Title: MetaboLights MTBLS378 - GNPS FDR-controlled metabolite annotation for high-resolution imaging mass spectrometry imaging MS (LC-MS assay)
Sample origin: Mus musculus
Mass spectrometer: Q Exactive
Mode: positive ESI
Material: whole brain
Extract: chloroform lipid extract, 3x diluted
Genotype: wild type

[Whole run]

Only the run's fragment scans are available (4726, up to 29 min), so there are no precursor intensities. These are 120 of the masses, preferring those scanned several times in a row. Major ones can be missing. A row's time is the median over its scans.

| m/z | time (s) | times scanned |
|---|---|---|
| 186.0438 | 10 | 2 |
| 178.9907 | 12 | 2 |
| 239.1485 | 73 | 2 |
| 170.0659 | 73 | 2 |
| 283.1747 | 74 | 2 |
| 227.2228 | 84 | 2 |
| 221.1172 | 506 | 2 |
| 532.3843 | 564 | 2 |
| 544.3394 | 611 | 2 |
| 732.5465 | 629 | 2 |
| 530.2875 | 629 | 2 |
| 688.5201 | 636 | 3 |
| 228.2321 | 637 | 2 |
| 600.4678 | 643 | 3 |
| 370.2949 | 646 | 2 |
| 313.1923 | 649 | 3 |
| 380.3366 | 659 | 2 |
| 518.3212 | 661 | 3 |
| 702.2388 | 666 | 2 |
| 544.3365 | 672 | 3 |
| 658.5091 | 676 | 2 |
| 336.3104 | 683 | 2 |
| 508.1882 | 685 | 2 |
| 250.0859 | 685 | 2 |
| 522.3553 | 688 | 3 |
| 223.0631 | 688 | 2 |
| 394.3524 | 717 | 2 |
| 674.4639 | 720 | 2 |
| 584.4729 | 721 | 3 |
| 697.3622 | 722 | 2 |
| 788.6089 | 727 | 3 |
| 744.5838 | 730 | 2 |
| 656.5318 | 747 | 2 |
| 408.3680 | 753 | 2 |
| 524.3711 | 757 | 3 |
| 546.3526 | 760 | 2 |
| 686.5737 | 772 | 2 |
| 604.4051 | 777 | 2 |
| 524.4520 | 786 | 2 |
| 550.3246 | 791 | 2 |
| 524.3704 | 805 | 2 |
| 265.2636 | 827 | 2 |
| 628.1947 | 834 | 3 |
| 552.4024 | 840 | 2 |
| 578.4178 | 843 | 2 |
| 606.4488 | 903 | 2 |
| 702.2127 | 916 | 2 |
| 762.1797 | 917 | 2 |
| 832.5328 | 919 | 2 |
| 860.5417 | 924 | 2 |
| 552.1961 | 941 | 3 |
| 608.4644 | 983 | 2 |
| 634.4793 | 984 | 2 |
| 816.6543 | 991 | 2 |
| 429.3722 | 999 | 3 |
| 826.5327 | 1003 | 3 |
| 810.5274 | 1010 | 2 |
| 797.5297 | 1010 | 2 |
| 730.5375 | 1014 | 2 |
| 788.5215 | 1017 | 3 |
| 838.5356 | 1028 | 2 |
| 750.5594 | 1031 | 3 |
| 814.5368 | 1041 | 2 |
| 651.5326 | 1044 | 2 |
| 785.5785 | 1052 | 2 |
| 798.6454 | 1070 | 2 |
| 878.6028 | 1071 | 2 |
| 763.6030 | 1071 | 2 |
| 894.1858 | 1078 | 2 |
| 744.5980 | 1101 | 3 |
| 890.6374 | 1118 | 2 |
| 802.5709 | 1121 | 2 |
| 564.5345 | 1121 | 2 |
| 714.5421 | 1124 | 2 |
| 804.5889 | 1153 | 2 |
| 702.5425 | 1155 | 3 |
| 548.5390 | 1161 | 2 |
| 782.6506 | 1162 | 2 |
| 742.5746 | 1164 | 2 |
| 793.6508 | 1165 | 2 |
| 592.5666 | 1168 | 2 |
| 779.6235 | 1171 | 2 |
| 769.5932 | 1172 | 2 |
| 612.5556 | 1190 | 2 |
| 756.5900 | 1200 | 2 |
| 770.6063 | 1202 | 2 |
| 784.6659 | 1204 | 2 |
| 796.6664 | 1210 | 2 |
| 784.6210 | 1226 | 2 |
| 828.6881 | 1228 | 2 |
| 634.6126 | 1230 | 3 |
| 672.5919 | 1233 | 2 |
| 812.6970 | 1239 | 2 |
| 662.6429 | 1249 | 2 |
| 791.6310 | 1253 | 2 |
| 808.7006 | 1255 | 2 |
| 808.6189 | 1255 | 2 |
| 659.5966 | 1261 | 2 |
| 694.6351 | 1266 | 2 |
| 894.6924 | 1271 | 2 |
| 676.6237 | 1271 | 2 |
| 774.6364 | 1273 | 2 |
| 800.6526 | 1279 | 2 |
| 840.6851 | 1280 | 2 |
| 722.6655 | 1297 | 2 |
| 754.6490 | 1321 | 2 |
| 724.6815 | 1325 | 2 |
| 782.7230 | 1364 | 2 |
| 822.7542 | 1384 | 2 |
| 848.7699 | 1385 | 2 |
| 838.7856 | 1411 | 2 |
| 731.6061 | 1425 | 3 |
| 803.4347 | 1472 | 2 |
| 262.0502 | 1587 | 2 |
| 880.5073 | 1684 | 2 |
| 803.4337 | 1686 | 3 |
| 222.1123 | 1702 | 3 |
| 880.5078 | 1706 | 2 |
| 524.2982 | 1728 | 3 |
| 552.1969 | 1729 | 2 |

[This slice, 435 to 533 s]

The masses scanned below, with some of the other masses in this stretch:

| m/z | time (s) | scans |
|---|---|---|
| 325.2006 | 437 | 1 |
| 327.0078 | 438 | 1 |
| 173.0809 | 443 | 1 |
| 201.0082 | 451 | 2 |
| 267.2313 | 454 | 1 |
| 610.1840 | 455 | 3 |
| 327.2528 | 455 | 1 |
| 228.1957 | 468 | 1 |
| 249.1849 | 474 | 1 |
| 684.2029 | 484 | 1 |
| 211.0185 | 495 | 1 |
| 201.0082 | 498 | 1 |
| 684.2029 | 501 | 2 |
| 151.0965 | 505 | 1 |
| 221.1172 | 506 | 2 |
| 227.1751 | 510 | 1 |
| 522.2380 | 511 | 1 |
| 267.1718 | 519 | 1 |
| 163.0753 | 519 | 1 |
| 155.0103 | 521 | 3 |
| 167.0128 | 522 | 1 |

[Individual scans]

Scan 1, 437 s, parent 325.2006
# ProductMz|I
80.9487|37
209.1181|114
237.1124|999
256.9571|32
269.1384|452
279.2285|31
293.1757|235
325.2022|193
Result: C18H29O5+; most likely C18H28O5 as [M+H]+. No structure assigned. (p = 0.79).
Annotated peaks: 325.2022: C18H29O5+ (precursor) | 293.1757: C17H25O4+ | 269.1384: C14H21O5+ | 237.1124: C13H17O4+ | 209.1181: C12H17O3+

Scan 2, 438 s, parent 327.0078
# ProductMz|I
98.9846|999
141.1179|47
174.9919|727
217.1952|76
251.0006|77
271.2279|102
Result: Ion formula probably C9H19Cl3O4P+.

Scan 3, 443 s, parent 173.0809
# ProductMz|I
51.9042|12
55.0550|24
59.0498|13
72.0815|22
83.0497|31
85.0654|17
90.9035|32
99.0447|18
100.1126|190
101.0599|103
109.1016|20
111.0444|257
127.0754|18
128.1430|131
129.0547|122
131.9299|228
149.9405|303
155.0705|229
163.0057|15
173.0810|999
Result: Ion formula probably C8H13O4+. Possibly formed in the source.

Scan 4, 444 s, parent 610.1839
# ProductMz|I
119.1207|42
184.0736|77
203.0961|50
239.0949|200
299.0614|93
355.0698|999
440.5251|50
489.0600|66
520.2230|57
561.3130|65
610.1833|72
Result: Likely siloxane background ion. (p = 0.95)

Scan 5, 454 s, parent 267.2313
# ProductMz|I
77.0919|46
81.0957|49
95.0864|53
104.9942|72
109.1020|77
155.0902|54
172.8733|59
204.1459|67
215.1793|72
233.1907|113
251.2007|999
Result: C17H31O2+; most likely C17H30O2 as [M+H]+. No structure assigned. (p = 0.70).
Ranked candidates for C17H30O2 [M+H]+: Hydroprene, CCOC(=O)C=C(C)C=CCC(C)CCCC(C)C 0.50 | CCC(C)(C)C(=O)OC1(C)C2(C)CCC(C2)C1(C)C 0.05 | Capensifuranone, CCCC(C)CC(C)CC(C)C1OC(=O)C(C)=C1C 0.03 | none of these 0.42
Annotated peaks: 251.2007: C16H27O2+ | 233.1907: C16H25O+ | 215.1793: C16H23+ | 109.1020: C8H13+ | 95.0864: C7H11+

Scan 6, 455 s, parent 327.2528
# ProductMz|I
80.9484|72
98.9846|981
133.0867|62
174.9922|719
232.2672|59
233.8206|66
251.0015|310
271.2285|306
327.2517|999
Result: Ion formula probably C19H35O4+. The call may need more than this one scan. Much of the strong signal is not assigned to this ion.

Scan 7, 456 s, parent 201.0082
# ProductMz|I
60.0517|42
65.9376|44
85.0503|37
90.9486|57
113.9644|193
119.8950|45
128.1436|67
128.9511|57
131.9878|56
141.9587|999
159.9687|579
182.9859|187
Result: Likely inorganic or metal-containing ion. (p = 0.80)

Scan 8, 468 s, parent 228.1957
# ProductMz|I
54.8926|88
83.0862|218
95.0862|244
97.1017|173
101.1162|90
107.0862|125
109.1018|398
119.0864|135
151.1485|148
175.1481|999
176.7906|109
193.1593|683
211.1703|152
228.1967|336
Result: Ion formula C13H26NO2+; adduct and structure open. (p = 1.00).
Annotated peaks: 228.1967: C13H26NO2+ (precursor) | 193.1593: C13H21O+ | 175.1481: C13H19+ | 151.1485: C11H19+ | 119.0864: C9H11+ | 109.1018: C8H13+ | 107.0862: C8H11+ | 97.1017: C7H13+ | 95.0862: C7H11+ | 83.0862: C6H11+

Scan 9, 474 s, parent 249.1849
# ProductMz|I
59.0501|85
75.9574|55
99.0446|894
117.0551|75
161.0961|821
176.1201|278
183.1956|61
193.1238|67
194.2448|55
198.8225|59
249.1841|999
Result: Ion formula C16H25O2+; adduct and structure open. (p = 0.97).
Annotated peaks: 249.1841: C16H25O2+ (precursor) | 176.1201: C12H16O+• | 161.0961: C11H13O+ | 99.0446: C5H7O2+ | 59.0501: C3H7O+

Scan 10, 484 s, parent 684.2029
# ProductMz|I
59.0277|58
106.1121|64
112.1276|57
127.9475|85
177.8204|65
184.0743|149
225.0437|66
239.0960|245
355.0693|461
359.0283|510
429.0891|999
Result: Likely siloxane background ion. (p = 0.95)

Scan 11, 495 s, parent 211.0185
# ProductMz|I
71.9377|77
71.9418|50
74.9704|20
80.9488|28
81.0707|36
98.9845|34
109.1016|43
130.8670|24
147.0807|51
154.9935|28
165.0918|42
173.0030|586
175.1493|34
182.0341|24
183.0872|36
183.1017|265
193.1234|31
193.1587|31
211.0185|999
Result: No confident formula. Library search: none.

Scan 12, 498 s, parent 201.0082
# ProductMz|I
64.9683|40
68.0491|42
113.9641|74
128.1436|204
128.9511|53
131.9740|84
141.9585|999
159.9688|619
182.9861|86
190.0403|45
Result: Likely inorganic or metal-containing ion. (p = 0.80)

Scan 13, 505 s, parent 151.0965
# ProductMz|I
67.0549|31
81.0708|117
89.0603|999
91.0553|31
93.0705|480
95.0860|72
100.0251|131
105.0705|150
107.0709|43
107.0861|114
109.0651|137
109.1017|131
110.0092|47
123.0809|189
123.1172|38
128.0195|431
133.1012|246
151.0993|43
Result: [M+H]+ of C6H14O4; a weak lead is Triethylene glycol, OCCOCCOCCO or something close to it. Much of the strong signal is not assigned to this ion.

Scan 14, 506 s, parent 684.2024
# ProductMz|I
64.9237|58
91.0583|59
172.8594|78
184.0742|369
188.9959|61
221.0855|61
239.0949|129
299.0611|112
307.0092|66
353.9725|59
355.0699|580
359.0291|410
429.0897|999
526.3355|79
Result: Likely siloxane background ion. (p = 0.95)

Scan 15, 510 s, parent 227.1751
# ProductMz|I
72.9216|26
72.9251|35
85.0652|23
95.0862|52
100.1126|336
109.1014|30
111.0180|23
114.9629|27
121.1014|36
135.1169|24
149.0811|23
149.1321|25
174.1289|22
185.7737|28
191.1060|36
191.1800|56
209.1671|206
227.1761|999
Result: Ion formula C12H23N2O2+; adduct and structure open. (p = 0.94).
Annotated peaks: 227.1761: C12H23N2O2+ (precursor) | 149.1321: C11H17+ | 135.1169: C10H15+ | 121.1014: C9H13+ | 109.1014: C8H13+ | 100.1126: C6H14N+ | 95.0862: C7H11+ | 85.0652: C5H9O+

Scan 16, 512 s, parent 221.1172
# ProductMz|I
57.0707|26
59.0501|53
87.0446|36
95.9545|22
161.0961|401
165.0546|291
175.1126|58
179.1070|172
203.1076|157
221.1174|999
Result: Ion formula C13H17O3+; adduct and structure open. (p = 1.00).
Annotated peaks: 221.1174: C13H17O3+ (precursor) | 203.1076: C13H15O2+ | 179.1070: C11H15O2+ | 175.1126: C12H15O+ | 165.0546: C9H9O3+ | 161.0961: C11H13O+ | 87.0446: C4H7O2+ | 59.0501: C3H7O+ | 57.0707: C4H9+

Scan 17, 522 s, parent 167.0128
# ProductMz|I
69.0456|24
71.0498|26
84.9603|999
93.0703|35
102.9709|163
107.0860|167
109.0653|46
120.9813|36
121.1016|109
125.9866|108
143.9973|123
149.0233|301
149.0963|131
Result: No confident formula. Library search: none.

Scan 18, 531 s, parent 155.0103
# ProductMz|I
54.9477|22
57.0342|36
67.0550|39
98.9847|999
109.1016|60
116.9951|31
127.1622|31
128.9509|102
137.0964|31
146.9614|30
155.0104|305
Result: Ion formula C3H8O5P+; adduct and structure open. This scan alone may not settle the call. (p = 0.97).
Annotated peaks: 155.0104: C3H8O5P+ (precursor) | 98.9847: H4O4P+

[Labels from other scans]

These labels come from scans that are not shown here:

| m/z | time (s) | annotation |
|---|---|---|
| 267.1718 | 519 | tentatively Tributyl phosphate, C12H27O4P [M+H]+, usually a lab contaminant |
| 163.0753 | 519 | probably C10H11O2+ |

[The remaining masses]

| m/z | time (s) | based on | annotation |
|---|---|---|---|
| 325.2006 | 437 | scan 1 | probably C18H28O5 [M+H]+ |
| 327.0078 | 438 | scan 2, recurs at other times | tentatively C9H19Cl3O4P+ (perhaps background, or a peak's tail) |
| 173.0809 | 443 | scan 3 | tentatively C8H13O4+ |
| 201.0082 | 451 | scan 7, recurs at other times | probably an inorganic or metal-containing ion (perhaps background, or a peak's tail) |
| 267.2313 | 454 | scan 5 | probably C17H30O2 [M+H]+ |
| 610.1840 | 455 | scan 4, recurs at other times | probably a siloxane background ion (perhaps background, or a peak's tail) |
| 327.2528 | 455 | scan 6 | tentatively C19H35O4+ (the spectrum may be mixed) |
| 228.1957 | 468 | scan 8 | C13H26NO2+ |
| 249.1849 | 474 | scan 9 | C16H25O2+ |
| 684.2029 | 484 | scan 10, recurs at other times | probably a siloxane background ion (perhaps background, or a peak's tail) |
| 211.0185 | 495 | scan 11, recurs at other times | not assigned (perhaps background, or a peak's tail) |
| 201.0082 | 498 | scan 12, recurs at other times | probably an inorganic or metal-containing ion (perhaps background, or a peak's tail) |
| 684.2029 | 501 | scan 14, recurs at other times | probably a siloxane background ion (perhaps background, or a peak's tail) |
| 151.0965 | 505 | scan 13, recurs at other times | tentatively Triethylene glycol or an isomer, C6H14O4 [M+H]+ (the spectrum may be mixed), usually a lab contaminant (perhaps background, or a peak's tail) |
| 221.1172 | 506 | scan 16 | C13H17O3+ |
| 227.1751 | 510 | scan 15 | C12H23N2O2+ |
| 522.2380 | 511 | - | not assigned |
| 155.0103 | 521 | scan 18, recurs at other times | probably C3H8O5P+ (perhaps background, or a peak's tail) |
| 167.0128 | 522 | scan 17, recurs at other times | not assigned (perhaps background, or a peak's tail) |